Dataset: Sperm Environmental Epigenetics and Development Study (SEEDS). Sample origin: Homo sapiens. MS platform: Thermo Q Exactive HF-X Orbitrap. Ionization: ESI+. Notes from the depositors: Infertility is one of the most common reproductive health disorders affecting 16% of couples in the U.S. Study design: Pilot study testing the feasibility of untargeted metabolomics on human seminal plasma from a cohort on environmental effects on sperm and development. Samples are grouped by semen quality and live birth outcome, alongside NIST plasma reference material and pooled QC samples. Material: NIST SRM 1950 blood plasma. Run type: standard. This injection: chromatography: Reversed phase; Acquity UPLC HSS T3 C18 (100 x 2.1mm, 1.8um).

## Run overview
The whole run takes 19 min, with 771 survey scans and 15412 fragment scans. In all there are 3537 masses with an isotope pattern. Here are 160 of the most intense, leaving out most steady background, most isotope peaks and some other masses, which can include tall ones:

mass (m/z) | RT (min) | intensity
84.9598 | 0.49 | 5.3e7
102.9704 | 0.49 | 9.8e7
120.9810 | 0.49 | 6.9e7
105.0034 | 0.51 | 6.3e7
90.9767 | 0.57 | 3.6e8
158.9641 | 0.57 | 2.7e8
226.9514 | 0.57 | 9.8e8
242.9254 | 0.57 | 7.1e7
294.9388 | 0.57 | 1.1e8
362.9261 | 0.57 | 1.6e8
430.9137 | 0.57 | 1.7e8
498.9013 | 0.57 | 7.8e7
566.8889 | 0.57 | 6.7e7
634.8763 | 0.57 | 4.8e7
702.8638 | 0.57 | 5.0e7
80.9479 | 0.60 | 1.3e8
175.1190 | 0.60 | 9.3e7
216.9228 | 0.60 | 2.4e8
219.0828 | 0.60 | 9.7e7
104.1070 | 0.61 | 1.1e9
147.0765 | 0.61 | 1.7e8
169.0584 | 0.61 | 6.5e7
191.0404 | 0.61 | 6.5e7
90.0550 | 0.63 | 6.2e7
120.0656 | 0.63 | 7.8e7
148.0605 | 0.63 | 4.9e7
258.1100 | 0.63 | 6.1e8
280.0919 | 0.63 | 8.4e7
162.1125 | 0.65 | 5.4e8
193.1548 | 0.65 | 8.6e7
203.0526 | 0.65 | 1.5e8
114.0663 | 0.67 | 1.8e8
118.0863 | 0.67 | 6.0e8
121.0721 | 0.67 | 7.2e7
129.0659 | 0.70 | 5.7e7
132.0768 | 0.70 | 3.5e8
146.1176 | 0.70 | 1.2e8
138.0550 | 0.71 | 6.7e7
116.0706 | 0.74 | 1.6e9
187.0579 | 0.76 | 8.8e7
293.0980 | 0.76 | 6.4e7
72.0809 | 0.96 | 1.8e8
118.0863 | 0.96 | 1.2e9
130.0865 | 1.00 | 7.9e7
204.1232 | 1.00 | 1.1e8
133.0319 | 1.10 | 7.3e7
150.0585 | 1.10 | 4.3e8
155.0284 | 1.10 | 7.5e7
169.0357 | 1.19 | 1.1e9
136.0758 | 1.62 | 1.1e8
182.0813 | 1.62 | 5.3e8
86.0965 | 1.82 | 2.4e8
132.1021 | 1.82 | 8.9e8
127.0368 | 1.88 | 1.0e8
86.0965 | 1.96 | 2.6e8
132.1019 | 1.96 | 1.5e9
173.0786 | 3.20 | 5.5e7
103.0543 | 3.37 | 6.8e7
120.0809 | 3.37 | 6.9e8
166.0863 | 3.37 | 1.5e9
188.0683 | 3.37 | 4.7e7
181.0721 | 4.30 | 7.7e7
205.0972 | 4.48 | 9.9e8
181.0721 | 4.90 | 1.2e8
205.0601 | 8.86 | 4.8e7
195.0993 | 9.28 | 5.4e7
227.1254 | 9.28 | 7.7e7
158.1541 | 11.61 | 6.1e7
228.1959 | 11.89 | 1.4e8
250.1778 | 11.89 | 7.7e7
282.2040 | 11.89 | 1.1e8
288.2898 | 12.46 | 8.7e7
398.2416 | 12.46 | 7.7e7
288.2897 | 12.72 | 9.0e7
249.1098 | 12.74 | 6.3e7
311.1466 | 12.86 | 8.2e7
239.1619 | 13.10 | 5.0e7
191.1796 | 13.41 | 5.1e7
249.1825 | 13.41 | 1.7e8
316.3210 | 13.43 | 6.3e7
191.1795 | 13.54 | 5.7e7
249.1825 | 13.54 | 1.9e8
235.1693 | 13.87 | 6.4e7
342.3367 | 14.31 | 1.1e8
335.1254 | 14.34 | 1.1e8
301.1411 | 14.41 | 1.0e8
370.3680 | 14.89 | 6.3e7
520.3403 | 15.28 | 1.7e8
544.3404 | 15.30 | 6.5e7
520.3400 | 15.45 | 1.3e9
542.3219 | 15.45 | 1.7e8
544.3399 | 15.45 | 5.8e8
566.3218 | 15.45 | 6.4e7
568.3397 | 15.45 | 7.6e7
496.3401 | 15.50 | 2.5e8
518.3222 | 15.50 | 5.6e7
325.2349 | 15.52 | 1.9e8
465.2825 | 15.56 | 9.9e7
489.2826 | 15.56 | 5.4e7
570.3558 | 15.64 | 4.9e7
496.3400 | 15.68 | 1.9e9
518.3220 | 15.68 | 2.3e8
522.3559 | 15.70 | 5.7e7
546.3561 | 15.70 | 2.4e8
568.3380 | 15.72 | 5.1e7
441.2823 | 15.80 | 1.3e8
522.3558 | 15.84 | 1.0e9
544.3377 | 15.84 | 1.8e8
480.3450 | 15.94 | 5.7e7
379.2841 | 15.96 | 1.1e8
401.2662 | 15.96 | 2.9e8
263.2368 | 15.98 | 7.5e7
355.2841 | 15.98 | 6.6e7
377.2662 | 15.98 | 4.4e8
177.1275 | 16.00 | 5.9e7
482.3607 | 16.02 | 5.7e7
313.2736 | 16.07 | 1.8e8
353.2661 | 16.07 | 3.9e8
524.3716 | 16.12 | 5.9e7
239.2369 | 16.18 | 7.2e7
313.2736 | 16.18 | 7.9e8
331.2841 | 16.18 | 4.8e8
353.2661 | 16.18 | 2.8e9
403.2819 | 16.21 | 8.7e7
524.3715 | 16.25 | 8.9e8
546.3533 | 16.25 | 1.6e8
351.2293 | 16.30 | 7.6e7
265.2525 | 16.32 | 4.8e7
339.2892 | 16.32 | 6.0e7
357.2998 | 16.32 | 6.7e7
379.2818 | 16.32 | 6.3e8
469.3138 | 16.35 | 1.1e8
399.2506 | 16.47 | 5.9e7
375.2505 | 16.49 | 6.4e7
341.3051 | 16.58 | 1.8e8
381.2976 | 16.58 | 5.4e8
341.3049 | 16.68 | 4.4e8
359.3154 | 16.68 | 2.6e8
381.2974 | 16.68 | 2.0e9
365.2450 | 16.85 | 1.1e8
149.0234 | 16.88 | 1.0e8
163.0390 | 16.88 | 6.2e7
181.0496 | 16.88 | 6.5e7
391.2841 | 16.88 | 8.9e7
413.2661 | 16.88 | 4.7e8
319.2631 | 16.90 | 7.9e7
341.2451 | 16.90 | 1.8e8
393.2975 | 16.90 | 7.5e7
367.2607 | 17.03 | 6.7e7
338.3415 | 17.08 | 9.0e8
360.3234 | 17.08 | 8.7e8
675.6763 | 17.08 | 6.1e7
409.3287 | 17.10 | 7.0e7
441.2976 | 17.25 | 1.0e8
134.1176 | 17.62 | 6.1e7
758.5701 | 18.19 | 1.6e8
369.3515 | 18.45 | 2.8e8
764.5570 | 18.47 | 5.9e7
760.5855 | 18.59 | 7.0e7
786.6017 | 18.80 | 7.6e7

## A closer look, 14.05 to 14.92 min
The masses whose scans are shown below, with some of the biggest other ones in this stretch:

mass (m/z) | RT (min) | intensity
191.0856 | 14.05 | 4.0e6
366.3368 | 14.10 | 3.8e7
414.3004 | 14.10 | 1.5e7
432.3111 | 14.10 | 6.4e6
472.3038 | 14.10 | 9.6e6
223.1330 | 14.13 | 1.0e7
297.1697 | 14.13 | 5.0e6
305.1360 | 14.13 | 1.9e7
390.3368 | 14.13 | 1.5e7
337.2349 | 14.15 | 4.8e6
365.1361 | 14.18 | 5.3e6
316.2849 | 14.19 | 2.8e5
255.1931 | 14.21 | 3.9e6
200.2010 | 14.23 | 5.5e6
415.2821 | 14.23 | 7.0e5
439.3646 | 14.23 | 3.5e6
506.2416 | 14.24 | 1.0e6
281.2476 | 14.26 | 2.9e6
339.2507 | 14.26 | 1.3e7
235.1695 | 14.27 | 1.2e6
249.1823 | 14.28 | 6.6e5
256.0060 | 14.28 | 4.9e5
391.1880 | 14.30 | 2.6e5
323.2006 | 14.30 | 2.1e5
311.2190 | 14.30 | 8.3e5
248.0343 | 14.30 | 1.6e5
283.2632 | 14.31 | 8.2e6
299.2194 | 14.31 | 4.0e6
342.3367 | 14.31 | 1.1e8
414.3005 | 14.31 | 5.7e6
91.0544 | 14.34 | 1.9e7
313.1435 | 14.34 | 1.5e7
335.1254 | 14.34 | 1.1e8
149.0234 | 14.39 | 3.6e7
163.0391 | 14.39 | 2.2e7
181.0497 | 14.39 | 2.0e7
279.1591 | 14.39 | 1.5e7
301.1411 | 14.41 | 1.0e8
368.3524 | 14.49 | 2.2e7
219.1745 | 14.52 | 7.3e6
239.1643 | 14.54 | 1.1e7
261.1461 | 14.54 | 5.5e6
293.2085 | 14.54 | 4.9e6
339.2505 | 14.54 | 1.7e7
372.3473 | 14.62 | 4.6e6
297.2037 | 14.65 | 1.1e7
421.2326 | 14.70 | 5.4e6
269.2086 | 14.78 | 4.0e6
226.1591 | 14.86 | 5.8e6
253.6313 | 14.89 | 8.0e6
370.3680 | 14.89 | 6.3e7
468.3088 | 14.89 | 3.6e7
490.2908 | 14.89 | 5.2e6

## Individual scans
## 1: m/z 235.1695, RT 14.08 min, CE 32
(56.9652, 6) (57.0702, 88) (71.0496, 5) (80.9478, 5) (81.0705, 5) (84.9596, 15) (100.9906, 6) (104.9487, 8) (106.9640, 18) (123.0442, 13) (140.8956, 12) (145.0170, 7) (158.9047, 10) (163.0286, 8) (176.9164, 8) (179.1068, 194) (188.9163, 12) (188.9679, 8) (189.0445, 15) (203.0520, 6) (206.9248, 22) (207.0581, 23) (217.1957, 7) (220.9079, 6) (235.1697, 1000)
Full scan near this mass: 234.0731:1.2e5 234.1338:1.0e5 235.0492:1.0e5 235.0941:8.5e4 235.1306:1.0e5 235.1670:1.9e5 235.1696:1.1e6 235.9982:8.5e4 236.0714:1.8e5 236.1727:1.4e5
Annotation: Neutral losses: C4H8 to 179.1068. Composition C15H23O2+; not identified further. A better scan would help confirm this. Confidence 0.98.
Structure candidates for C15H22O2 [M+H]+, most likely first: Petasol, C=C(C)C1CC2(C)C(=CC1=O)CCC(O)C2C: 13%; 3,5-Ditert-butyl-4-hydroxybenzaldehyde, CC(C)(C)c1cc(C=O)cc(C(C)(C)C)c1O: 5%; not listed: 82%

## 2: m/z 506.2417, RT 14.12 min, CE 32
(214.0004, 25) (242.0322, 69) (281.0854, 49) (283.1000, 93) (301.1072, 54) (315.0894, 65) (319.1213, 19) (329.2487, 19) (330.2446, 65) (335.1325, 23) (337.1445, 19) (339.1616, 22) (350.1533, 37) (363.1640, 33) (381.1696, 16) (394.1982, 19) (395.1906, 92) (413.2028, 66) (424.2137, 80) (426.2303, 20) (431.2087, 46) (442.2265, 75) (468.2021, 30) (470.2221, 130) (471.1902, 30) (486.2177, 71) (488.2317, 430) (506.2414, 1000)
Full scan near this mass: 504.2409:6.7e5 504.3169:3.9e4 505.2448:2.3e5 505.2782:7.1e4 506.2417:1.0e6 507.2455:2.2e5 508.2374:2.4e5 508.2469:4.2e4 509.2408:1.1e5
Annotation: Neutral losses: H2O to 488.2317, 2 H2O to 470.2221, CH2O2 + H2O to 442.2265, C2H5NO2 to 431.2087.

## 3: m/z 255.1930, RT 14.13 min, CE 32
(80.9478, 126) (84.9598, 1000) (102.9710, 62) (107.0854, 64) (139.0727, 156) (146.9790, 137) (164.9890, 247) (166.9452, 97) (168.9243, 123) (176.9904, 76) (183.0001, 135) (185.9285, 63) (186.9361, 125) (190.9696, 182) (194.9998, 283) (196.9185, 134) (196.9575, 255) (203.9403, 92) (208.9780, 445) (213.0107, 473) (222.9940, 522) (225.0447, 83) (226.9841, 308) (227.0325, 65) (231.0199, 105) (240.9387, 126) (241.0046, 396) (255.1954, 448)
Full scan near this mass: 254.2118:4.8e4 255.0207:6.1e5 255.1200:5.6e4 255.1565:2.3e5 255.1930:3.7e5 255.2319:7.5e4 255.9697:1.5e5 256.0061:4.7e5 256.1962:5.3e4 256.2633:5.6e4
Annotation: Not annotated. The spectrum may be mixed.

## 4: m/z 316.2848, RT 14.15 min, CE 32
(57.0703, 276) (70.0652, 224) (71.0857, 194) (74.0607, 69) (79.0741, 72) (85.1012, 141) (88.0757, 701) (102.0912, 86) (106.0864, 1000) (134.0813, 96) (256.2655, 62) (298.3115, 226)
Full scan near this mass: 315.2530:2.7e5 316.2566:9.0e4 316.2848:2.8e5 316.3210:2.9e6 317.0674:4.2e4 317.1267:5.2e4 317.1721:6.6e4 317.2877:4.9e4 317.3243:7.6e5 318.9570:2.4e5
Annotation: Peaks explained: 106.0864 C4H12NO2+, 88.0757 C4H10NO+, 70.0652 C4H8N+, 57.0703 C4H9+. C18H38NO3+; most likely C18H37NO3 as [M+H]+. No structure assigned. Confidence 0.70. The spectrum may be mixed.
Structure candidates for C18H37NO3 [M+H]+, most likely first: N,N-bis(2-hydroxyethyl)tetradecanamide, CCCCCCCCCCCCCC(=O)N(CCO)CCO: 25%; not listed: 75%

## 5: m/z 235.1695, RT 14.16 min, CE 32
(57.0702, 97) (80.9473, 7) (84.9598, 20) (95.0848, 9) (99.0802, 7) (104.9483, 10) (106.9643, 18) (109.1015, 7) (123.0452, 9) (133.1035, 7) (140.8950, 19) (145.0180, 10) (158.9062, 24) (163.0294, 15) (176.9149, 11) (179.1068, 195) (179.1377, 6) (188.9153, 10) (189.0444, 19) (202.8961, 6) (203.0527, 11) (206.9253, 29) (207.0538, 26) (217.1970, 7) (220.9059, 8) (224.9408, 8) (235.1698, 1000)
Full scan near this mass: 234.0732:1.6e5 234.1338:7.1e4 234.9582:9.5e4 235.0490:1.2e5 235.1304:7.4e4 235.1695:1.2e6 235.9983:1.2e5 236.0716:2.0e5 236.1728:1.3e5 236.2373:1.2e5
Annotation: Neutral losses: C4H8 to 179.1068. C15H23O2+; most likely C15H22O2 as [M+H]+. No structure assigned. Confidence 0.80.
Structure candidates for C15H22O2 [M+H]+, most likely first: Petasol, C=C(C)C1CC2(C)C(=CC1=O)CCC(O)C2C: 38%; 3,5-Ditert-butyl-4-hydroxybenzaldehyde, CC(C)(C)c1cc(C=O)cc(C(C)(C)C)c1O: 14%; 3,5-Di-tert-butylsalicylaldehyde, CC(C)(C)c1cc(C=O)c(O)c(C(C)(C)C)c1: 4%; not listed: 44%

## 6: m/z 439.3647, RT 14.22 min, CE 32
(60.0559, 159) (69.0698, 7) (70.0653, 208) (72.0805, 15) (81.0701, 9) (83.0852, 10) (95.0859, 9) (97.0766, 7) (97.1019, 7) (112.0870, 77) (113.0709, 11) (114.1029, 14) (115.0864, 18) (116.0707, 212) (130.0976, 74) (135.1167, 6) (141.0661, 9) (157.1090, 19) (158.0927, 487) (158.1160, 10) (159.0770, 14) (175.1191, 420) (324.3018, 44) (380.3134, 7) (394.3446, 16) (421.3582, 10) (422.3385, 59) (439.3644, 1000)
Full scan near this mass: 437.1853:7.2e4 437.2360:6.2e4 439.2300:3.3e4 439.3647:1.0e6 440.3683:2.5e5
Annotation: Neutral losses: NH3 to 422.3385. Peaks explained: 175.1191 C6H15N4O2+, 158.0927 C6H12N3O2+, 116.0707 C5H10NO2+. Tentatively the lipid FA 18:1 amide of arginine (C24H46N4O3, [M+H]+). Confidence 0.52.

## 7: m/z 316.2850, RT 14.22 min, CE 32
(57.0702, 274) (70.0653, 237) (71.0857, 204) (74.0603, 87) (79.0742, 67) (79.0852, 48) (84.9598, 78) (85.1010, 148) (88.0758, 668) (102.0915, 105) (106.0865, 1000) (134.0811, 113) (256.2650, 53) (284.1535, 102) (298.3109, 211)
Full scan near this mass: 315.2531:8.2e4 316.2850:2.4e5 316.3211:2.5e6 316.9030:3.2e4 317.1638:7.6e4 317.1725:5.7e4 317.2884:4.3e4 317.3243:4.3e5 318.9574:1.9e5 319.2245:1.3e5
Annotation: Assigned product ions: 106.0865 C4H12NO2+, 88.0758 C4H10NO+, 85.1010 C6H13+, 71.0857 C5H11+, 70.0653 C4H8N+, 57.0702 C4H9+. Composition C18H38NO3+; not identified further. Confidence 1.00.
Structure candidates for C18H37NO3 [M+H]+, most likely first: N,N-bis(2-hydroxyethyl)tetradecanamide, CCCCCCCCCCCCCC(=O)N(CCO)CCO: 25%; not listed: 75%

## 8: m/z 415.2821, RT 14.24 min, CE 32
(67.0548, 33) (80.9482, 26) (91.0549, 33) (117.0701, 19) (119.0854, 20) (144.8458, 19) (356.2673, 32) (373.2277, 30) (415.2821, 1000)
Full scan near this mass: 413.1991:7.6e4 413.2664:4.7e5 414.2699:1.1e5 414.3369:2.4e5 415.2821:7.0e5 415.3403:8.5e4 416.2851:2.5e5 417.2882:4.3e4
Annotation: Ion formula probably C24H40NaO4+. A better scan would help confirm this.

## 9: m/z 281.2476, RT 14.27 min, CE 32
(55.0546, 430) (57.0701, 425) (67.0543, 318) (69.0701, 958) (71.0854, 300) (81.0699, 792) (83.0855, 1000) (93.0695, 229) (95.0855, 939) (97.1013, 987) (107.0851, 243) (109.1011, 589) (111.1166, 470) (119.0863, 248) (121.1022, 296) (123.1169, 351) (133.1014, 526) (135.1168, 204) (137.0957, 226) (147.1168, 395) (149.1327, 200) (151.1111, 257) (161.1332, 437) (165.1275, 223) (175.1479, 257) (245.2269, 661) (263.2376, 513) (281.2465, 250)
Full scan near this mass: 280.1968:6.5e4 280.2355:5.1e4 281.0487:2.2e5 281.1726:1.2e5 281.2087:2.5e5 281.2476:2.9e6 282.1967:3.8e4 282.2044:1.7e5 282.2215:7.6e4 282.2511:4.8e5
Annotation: Fragments: 97.1013 C7H13+, 83.0855 C6H11+, 69.0701 C5H9+. Composition C18H33O2+; not identified further. Confidence 1.00. Class: Fatty Acyls.

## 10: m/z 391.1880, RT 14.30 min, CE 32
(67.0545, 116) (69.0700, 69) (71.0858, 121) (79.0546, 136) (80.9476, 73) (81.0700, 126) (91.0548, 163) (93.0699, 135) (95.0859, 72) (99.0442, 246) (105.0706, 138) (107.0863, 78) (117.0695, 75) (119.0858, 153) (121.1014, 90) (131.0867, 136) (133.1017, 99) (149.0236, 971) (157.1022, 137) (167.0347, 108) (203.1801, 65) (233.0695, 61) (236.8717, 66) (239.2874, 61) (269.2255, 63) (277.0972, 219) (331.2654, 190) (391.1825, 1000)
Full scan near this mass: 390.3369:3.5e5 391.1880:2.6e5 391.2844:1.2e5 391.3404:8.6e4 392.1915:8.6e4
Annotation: By mass alone: 119.0858 C9H11+, 99.0442 C5H7O2+, 93.0699 C7H9+, 91.0548 C7H7+, 79.0546 C6H7+.

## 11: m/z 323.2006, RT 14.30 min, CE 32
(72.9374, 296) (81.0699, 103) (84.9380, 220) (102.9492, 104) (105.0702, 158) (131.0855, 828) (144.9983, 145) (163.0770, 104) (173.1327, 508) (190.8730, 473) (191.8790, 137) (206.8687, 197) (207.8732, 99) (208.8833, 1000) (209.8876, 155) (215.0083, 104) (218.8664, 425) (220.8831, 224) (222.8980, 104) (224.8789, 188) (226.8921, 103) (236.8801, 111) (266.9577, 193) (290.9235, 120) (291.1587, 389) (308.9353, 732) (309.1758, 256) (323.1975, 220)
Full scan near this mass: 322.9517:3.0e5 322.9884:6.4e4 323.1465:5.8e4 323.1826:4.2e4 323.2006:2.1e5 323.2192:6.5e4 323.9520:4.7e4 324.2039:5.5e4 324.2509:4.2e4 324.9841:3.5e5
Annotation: By mass alone: 173.1327 C13H17+, 131.0855 C10H11+, 105.0702 C8H9+, 81.0699 C6H9+. The spectrum may be mixed.

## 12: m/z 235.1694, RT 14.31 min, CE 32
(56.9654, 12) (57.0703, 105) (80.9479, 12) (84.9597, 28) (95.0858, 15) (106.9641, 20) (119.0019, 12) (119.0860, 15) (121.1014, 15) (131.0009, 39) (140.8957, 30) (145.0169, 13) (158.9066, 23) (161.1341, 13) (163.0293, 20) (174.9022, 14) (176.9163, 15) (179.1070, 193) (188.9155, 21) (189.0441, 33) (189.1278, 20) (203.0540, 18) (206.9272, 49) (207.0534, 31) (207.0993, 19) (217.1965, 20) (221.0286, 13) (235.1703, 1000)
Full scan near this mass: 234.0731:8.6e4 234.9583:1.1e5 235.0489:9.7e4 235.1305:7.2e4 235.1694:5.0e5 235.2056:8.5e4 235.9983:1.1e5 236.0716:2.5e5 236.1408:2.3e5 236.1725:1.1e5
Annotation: Assigned ions: 179.1070 C11H15O2+, 57.0703 C4H9+. Composition C15H23O2+; not identified further. Confidence 0.98.
Structure candidates for C15H22O2 [M+H]+, most likely first: Petasol, C=C(C)C1CC2(C)C(=CC1=O)CCC(O)C2C: 22%; 3,5-Ditert-butyl-4-hydroxybenzaldehyde, CC(C)(C)c1cc(C=O)cc(C(C)(C)C)c1O: 11%; 3,5-Di-tert-butylsalicylaldehyde, CC(C)(C)c1cc(C=O)c(O)c(C(C)(C)C)c1: 4%; not listed: 63%

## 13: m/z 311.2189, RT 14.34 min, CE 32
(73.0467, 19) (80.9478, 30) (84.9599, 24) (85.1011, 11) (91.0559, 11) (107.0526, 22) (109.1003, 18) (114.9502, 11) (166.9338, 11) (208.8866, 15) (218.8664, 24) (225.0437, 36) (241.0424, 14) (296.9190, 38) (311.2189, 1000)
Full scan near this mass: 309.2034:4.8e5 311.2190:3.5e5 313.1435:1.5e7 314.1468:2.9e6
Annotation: Ion formula probably C16H32NaO4+. A better scan would help confirm this.

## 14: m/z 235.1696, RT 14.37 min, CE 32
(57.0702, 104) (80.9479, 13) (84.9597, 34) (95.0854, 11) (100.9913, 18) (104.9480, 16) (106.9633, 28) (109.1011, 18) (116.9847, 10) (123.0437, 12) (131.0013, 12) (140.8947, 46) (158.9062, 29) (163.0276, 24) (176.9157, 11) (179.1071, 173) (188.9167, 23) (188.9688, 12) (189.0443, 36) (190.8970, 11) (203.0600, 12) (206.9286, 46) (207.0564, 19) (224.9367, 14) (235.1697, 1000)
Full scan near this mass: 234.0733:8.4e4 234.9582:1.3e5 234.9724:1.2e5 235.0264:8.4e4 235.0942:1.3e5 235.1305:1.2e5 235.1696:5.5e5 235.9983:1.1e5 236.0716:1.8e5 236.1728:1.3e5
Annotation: Neutral losses: C4H8 to 179.1071. Assigned ions: 179.1071 C11H15O2+, 109.1011 C8H13+, 57.0702 C4H9+. Composition C15H23O2+; not identified further. The spectrum may be mixed.

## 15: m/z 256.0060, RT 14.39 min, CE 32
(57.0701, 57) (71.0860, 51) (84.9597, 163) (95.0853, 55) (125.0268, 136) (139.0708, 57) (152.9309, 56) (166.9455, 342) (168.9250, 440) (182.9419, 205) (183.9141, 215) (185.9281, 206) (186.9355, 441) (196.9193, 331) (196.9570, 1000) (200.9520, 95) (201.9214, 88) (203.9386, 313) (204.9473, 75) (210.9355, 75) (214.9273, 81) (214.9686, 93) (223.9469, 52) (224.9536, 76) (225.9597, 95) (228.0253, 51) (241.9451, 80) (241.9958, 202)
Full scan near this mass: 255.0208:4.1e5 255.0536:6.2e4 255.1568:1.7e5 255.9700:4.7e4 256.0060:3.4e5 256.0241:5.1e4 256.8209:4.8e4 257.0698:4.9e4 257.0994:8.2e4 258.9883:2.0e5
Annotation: Likely inorganic or metal-containing ion. Confidence 0.80.

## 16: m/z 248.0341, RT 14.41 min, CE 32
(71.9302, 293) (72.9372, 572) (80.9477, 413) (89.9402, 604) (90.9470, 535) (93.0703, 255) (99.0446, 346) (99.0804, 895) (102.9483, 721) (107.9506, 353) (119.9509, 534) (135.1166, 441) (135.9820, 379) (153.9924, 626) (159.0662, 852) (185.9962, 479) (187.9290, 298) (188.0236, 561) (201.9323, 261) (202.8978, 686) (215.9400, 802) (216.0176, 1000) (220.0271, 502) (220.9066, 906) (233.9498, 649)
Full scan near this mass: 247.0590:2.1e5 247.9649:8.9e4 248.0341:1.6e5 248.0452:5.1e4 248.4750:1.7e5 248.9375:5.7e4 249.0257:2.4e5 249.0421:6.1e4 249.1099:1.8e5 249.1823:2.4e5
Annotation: Likely inorganic or metal-containing ion. A better scan would help confirm this. Confidence 0.78. The spectrum may be mixed.

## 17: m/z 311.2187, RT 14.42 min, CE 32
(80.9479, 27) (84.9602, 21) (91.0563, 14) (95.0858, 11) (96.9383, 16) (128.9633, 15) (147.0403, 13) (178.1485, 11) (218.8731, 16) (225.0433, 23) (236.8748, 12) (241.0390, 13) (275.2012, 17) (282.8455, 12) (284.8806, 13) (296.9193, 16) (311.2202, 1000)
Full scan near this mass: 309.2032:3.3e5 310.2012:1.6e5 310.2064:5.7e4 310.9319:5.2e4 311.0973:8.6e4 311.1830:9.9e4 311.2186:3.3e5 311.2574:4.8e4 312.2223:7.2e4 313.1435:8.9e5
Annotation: Ion formula probably C16H32NaO4+. A better scan would help confirm this.

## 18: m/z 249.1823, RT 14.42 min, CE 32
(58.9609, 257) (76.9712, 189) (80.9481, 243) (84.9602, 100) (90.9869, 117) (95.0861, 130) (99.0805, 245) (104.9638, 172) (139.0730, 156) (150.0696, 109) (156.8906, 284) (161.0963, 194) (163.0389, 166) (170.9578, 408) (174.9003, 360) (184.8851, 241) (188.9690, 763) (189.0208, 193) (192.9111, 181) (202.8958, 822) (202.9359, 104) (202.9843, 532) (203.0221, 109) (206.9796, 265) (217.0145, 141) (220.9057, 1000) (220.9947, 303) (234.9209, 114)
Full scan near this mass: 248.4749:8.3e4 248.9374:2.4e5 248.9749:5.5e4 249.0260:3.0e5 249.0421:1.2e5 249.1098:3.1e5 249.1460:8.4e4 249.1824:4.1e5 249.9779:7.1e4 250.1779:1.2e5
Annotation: Likely inorganic or metal-containing ion. Confidence 0.80. The spectrum may be mixed.

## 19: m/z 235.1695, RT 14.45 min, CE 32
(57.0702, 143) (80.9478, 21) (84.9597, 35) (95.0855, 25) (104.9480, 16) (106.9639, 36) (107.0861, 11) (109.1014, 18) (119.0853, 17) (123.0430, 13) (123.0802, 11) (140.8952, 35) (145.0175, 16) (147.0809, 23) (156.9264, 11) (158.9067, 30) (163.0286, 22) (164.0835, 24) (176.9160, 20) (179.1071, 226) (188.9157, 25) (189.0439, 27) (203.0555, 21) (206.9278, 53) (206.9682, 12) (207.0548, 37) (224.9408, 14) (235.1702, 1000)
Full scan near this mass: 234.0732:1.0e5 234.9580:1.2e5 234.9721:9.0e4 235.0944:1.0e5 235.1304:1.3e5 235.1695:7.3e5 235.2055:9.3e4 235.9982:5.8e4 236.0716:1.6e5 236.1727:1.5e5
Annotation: Neutral losses: C4H8 to 179.1071. C15H23O2+; most likely C15H22O2 as [M+H]+. No structure assigned. Confidence 0.76.
Structure candidates for C15H22O2 [M+H]+, most likely first: Petasol, C=C(C)C1CC2(C)C(=CC1=O)CCC(O)C2C: 17%; 3,5-Ditert-butyl-4-hydroxybenzaldehyde, CC(C)(C)c1cc(C=O)cc(C(C)(C)C)c1O: 13%; 3,5-Di-tert-butylsalicylaldehyde, CC(C)(C)c1cc(C=O)c(O)c(C(C)(C)C)c1: 3%; not listed: 67%

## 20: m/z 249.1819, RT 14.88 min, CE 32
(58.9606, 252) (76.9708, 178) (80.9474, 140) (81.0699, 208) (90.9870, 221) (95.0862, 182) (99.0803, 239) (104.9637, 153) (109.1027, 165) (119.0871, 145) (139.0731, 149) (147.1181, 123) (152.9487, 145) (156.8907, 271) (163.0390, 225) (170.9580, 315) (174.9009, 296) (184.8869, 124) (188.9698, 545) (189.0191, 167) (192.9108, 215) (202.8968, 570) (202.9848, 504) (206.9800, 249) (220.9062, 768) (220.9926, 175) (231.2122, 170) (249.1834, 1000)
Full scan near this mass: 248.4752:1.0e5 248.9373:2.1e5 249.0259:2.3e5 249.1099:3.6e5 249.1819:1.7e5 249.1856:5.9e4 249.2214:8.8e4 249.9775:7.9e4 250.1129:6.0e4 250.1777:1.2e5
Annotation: Likely inorganic or metal-containing ion. Confidence 0.80. The spectrum may be mixed.

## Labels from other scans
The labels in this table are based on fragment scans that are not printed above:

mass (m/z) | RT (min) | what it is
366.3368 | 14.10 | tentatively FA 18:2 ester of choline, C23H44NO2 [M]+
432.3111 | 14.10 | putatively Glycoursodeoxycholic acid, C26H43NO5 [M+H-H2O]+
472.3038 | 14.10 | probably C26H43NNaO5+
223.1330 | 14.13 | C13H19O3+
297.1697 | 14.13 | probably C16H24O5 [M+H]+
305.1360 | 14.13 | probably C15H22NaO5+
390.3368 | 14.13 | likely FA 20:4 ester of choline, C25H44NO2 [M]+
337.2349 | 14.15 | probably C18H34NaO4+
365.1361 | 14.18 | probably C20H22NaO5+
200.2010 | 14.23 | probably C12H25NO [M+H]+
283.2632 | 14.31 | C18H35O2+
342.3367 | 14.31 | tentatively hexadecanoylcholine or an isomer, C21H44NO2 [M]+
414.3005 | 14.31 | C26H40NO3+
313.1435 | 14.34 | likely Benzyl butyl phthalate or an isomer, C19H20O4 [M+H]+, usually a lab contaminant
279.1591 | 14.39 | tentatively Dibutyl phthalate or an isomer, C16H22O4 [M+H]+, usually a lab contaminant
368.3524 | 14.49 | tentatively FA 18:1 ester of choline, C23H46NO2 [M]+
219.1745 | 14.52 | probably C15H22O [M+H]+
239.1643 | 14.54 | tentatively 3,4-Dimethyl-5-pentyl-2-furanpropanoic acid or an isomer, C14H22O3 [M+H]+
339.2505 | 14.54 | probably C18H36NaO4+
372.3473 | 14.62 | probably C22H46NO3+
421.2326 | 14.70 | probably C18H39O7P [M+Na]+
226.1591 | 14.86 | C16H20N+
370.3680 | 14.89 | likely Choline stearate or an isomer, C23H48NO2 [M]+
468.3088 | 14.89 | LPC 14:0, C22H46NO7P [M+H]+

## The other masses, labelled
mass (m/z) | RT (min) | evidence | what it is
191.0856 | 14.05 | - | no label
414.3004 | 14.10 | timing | probably [M+H-2H2O]+ of the molecule that gives 432.3111 (putatively Glycoursodeoxycholic acid)
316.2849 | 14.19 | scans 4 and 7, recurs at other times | probably C18H37NO3 [M+H]+ (the spectrum may be mixed) (perhaps background, or a peak's tail)
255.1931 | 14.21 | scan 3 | no label
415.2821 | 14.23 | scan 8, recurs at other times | tentatively C24H40NaO4+ (perhaps background, or a peak's tail)
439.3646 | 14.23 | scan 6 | tentatively FA 18:1 amide of arginine, C24H46N4O3 [M+H]+
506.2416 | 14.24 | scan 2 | no label
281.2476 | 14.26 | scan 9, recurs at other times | C18H33O2+ (perhaps background, or a peak's tail)
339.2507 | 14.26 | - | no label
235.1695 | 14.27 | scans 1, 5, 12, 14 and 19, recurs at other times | probably C15H22O2 [M+H]+ (perhaps background, or a peak's tail)
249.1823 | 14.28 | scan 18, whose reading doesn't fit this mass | no label
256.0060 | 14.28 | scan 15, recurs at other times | probably an inorganic or metal-containing ion (perhaps background, or a peak's tail)
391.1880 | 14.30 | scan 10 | no label
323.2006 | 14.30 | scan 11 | no label
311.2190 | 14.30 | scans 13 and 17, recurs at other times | tentatively C16H32NaO4+ (perhaps background, or a peak's tail)
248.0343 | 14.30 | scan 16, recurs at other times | probably an inorganic or metal-containing ion (perhaps background, or a peak's tail)
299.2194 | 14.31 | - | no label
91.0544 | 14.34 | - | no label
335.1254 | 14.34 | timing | probably [M+Na]+ of the molecule that gives 313.1435 (likely Benzyl butyl phthalate or an isomer), usually a lab contaminant
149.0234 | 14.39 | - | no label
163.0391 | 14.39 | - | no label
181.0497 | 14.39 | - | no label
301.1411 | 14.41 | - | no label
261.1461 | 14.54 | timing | probably [M+Na]+ of the molecule that gives 239.1643 (tentatively 3,4-Dimethyl-5-pentyl-2-furanpropanoic acid or an isomer)
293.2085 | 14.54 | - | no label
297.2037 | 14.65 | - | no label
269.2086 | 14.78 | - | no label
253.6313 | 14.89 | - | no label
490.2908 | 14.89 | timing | probably [M+Na]+ of the molecule that gives 468.3088 (LPC 14:0)

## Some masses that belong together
- At 14.10 min, 2 masses probably come from one molecule, putatively Glycoursodeoxycholic acid (C26H43NO5): 432.3111 [M+H-H2O]+ and 414.3004 [M+H-2H2O]+.
- At 14.34 min, 2 masses probably come from one molecule, likely Benzyl butyl phthalate or an isomer (C19H20O4), usually a lab contaminant: 313.1435 [M+H]+ and 335.1254 [M+Na]+.
- At 14.54 min, 2 masses probably come from one molecule, tentatively 3,4-Dimethyl-5-pentyl-2-furanpropanoic acid or an isomer (C14H22O3): 239.1643 [M+H]+ and 261.1461 [M+Na]+.
- At 14.89 min, 2 masses probably come from one molecule, LPC 14:0 (C22H46NO7P): 468.3088 [M+H]+ and 490.2908 [M+Na]+.